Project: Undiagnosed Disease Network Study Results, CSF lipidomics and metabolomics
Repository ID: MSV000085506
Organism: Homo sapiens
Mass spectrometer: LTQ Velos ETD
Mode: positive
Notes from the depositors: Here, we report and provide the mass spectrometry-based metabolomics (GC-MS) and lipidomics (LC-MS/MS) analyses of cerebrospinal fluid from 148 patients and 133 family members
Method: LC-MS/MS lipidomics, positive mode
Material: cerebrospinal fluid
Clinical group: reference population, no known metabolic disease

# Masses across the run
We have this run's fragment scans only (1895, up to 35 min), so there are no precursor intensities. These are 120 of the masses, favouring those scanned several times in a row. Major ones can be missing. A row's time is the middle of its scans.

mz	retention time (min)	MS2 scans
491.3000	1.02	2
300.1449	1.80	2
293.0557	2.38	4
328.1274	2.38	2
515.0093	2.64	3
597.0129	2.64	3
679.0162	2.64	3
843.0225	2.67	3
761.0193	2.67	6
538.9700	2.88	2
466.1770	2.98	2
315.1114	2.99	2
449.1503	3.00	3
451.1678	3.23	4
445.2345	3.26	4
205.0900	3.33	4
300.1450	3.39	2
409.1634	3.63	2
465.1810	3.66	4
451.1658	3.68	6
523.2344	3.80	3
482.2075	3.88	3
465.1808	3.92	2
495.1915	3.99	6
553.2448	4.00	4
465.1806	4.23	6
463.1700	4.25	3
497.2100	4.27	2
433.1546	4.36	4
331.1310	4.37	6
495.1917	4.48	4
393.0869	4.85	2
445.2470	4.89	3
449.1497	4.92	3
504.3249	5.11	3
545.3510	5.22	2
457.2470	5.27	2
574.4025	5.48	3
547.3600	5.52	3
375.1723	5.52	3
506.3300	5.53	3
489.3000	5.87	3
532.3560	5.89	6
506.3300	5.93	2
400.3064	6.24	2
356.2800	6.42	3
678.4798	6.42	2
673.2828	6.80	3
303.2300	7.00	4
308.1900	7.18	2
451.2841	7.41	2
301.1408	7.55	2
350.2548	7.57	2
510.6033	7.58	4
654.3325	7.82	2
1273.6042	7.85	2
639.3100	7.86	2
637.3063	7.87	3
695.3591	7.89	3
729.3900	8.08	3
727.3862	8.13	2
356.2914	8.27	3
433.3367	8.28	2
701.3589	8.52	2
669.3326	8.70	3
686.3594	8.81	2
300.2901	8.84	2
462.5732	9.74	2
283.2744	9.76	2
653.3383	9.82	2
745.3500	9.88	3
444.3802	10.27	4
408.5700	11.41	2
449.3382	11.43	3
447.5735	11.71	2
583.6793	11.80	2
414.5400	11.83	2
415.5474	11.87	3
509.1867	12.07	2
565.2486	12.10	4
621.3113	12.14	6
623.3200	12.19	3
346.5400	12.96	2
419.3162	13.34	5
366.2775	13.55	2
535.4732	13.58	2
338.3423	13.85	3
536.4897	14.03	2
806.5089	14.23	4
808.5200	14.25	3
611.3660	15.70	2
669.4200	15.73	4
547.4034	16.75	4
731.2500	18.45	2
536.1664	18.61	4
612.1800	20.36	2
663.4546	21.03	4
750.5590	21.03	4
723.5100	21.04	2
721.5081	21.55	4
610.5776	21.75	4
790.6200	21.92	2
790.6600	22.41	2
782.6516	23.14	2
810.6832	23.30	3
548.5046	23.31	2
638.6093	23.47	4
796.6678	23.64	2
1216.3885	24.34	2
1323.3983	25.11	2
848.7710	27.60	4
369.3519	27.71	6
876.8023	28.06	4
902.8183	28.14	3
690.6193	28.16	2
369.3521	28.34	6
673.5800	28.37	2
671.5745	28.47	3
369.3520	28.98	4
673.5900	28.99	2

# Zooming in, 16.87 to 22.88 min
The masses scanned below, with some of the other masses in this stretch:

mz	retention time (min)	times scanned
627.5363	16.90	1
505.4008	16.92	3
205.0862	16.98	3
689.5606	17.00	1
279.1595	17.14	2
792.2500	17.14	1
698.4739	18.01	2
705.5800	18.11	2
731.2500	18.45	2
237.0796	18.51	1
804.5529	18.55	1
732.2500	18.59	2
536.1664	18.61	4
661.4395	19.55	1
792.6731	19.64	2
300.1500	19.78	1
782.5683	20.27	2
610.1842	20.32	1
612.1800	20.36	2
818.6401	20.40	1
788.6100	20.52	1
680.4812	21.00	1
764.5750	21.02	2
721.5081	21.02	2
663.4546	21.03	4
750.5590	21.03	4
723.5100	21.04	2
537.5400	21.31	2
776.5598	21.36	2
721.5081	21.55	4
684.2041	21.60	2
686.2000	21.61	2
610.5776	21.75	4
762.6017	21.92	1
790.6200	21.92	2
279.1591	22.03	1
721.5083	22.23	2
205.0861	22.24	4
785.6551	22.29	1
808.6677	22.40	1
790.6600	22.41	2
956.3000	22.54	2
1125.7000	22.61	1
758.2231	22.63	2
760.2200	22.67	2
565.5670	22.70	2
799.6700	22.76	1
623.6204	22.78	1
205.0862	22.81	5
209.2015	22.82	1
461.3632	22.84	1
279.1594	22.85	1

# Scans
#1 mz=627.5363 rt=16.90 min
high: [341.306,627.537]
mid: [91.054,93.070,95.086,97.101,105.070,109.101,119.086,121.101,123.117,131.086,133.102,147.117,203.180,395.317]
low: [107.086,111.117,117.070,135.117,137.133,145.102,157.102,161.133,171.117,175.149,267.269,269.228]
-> Tentative composition C41H71O4+.
Peaks:
  m/z 627.537 C41H71O4+ precursor
  m/z 395.317 C24H43O4+
  m/z 341.306 C21H41O3+
  m/z 269.228 C20H29+
  m/z 267.269 C18H35O+
  m/z 203.180 C15H23+
  m/z 175.149 C13H19+
  m/z 171.117 C13H15+
  m/z 161.133 C12H17+
  m/z 157.102 C12H13+
  m/z 147.117 C11H15+
  m/z 145.102 C11H13+
  m/z 137.133 C10H17+
  m/z 133.102 C10H13+
  m/z 131.086 C10H11+
  m/z 123.117 C9H15+
  m/z 121.101 C9H13+
  m/z 119.086 C9H11+
  m/z 117.070 C9H9+
  m/z 111.117 C8H15+
  m/z 109.101 C8H13+
  m/z 107.086 C8H11+
  m/z 105.070 C8H9+
  m/z 97.101 C7H13+
  m/z 95.086 C7H11+
  m/z 93.070 C7H9+
  m/z 91.054 C7H7+

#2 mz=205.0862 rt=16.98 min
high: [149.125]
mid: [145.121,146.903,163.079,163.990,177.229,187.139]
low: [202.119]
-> Tentative composition C12H13O3+. This scan alone may not settle the call. Some main peaks are unassigned, so the spectrum may be mixed.

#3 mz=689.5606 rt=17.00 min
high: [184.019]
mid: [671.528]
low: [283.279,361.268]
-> Tentative composition C38H78N2O6P+.

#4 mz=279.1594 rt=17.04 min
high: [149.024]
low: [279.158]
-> C16H23O4+; most likely C16H22O4 as [M+H]+. No structure assigned. (p = 0.79). Likely class: Benzene and substituted derivatives. This scan alone may not settle the call.
Peaks:
  m/z 279.158 C16H23O4+ precursor
  m/z 149.024 C8H5O3+
Candidates for C16H22O4 [M+H]+, with the chance of each:
  Dibutyl phthalate, CCCCOC(=O)c1ccccc1C(=O)OCCCC 31%
  Octyl hydrogen phthalate, CCCCCCCCOC(=O)c1ccccc1C(=O)O 7%
  Diisobutyl phthalate, CC(C)COC(=O)c1ccccc1C(=O)OCC(C)C 6%
  other 56%

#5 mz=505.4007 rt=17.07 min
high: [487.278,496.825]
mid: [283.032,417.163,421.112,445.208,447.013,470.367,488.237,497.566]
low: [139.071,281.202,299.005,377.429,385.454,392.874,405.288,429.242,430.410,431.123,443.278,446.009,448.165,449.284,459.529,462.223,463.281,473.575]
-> Tentative composition C30H53N2O4+. This scan alone may not settle the call. Some main peaks are unassigned, so the spectrum may be mixed.

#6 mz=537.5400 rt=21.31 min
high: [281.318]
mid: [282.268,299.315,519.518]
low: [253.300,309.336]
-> The ion is C34H69N2O2+. This scan alone may not settle the call.

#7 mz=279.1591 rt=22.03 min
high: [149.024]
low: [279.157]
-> C16H23O4+; most likely C16H22O4 as [M+H]+. No structure assigned. (p = 0.96). Likely class: Benzene and substituted derivatives.
Peaks:
  m/z 279.157 C16H23O4+ precursor
  m/z 149.024 C8H5O3+
Candidates for C16H22O4 [M+H]+, with the chance of each:
  Octyl hydrogen phthalate, CCCCCCCCOC(=O)c1ccccc1C(=O)O 21%
  Diisobutyl phthalate, CC(C)COC(=O)c1ccccc1C(=O)OCC(C)C 6%
  Dibutyl phthalate, CCCCOC(=O)c1ccccc1C(=O)OCCCC 6%
  other 67%

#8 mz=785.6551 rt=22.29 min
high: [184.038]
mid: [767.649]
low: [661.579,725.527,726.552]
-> A weak lead: SM 40:2;O2, C45H90N2O6P, [M]+. This scan alone may not settle the call. (p = 0.63).
Peaks:
  m/z 767.649 C45H88N2O5P+ (loss of H2O)

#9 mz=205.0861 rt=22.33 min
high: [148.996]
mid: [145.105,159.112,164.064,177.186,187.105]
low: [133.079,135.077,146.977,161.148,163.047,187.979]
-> Tentative composition C12H13O3+. This scan alone may not settle the call. Some main peaks are unassigned, so the spectrum may be mixed.

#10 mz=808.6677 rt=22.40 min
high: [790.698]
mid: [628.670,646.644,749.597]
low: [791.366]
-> Tentative composition C48H90NO8+. Some main peaks are unassigned, so the spectrum may be mixed.

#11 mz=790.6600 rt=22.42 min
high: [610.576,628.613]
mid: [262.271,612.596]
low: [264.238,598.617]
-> Tentative composition C48H88NO7+. This scan alone may not settle the call. (p = 0.76).
Peaks:
  m/z 612.596 C38H78NO4+
  m/z 610.576 C38H76NO4+

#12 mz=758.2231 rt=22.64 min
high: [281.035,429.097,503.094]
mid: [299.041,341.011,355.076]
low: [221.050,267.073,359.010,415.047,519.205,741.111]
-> Likely siloxane background ion. This scan alone may not settle the call. (p = 0.93)

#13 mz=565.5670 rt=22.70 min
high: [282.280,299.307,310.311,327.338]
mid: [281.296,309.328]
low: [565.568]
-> Likely N-[2-(hexadecanoylamino)ethyl]octadecanamide, CCCCCCCCCCCCCCCCCC(=O)NCCNC(=O)CCCCCCCCCCCCCCC or a close isomer (C36H72N2O2, [M+H]+). (p = 0.73). Likely class: Fatty Acyls.
Peaks:
  m/z 565.568 C36H73N2O2+ precursor
  m/z 327.338 C20H43N2O+
  m/z 310.311 C20H40NO+
  m/z 309.328 C20H41N2+
  m/z 299.307 C18H39N2O+
  m/z 282.280 C18H36NO+
  m/z 281.296 C18H37N2+

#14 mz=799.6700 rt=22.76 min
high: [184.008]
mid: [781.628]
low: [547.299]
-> C46H92N2O6P+; most likely C46H91N2O6P as [M+H]+. No structure assigned. This scan alone may not settle the call. (p = 0.84)

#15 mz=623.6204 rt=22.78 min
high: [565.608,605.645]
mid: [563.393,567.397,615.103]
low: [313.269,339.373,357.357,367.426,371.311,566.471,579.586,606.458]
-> Likely inorganic or metal-containing ion. This scan alone may not settle the call. (p = 0.78)

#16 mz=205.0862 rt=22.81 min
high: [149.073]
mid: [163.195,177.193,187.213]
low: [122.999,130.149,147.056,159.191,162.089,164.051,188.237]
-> Tentative composition C12H13O3+. This scan alone may not settle the call. Some main peaks are unassigned, so the spectrum may be mixed.

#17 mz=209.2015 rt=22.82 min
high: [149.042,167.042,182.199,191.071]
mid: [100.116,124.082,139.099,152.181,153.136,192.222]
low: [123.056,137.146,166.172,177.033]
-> The ion is C13H25N2+. This scan alone may not settle the call. Some main peaks are unassigned, so the spectrum may be mixed.

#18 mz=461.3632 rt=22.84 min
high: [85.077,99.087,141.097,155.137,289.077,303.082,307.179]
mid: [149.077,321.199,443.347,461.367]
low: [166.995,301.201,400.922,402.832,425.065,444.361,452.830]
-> The ion is C29H49O4+. This scan alone may not settle the call. Some main peaks are unassigned, so the spectrum may be mixed.

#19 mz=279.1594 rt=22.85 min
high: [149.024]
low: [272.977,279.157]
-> C16H23O4+; most likely C16H22O4 as [M+H]+. No structure assigned. (p = 0.73). Likely class: Benzene and substituted derivatives. This scan alone may not settle the call.
Peaks:
  m/z 279.157 C16H23O4+ precursor
  m/z 149.024 C8H5O3+
Candidates for C16H22O4 [M+H]+, with the chance of each:
  Dibutyl phthalate, CCCCOC(=O)c1ccccc1C(=O)OCCCC 27%
  Octyl hydrogen phthalate, CCCCCCCCOC(=O)c1ccccc1C(=O)O 5%
  Diisobutyl phthalate, CC(C)COC(=O)c1ccccc1C(=O)OCC(C)C 5%
  other 63%

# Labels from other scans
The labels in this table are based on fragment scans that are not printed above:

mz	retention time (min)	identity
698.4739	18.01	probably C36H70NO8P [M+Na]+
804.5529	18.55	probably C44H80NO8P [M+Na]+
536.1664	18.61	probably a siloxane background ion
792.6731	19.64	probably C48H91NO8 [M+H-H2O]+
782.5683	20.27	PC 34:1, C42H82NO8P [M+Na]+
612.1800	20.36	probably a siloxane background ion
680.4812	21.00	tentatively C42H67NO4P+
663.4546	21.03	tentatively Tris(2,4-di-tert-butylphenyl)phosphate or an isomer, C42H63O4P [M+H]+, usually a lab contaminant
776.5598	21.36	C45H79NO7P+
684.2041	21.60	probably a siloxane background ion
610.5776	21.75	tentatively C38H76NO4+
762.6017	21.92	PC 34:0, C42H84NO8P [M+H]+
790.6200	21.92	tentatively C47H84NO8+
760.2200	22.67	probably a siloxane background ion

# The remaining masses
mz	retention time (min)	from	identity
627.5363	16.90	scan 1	tentatively C41H71O4+
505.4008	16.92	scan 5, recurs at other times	tentatively C30H53N2O4+ (the spectrum may be mixed) (perhaps background, or a peak's tail)
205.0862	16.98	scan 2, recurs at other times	tentatively C12H13O3+ (the spectrum may be mixed) (perhaps background, or a peak's tail)
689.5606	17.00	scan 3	tentatively C38H78N2O6P+
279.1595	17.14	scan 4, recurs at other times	probably C16H22O4 [M+H]+ (perhaps background, or a peak's tail)
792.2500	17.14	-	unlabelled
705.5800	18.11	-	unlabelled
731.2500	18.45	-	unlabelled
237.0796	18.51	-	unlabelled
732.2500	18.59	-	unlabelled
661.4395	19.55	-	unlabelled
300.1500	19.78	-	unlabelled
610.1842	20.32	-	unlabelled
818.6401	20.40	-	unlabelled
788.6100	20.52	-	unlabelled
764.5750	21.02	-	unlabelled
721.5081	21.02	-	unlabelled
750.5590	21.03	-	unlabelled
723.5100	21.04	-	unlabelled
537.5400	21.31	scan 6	probably C34H69N2O2+
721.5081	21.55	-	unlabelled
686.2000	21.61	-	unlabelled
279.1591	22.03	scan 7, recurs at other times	probably C16H22O4 [M+H]+ (perhaps background, or a peak's tail)
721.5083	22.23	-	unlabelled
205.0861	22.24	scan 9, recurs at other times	tentatively C12H13O3+ (the spectrum may be mixed) (perhaps background, or a peak's tail)
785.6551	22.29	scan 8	tentatively SM 40:2;O2, C45H90N2O6P [M]+
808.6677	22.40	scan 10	tentatively C48H90NO8+ (the spectrum may be mixed)
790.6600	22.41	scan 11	tentatively C48H88NO7+
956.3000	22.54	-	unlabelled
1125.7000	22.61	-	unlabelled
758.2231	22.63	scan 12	probably a siloxane background ion
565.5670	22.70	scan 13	likely N-[2-(hexadecanoylamino)ethyl]octadecanamide or an isomer, C36H72N2O2 [M+H]+, usually a lab contaminant
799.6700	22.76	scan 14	probably C46H91N2O6P [M+H]+
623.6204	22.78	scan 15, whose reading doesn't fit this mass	unlabelled
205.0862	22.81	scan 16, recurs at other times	tentatively C12H13O3+ (the spectrum may be mixed) (perhaps background, or a peak's tail)
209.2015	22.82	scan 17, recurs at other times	probably C13H25N2+ (the spectrum may be mixed) (perhaps background, or a peak's tail)
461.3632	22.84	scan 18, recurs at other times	probably C29H49O4+ (the spectrum may be mixed) (perhaps background, or a peak's tail)
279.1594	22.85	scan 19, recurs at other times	probably C16H22O4 [M+H]+ (perhaps background, or a peak's tail)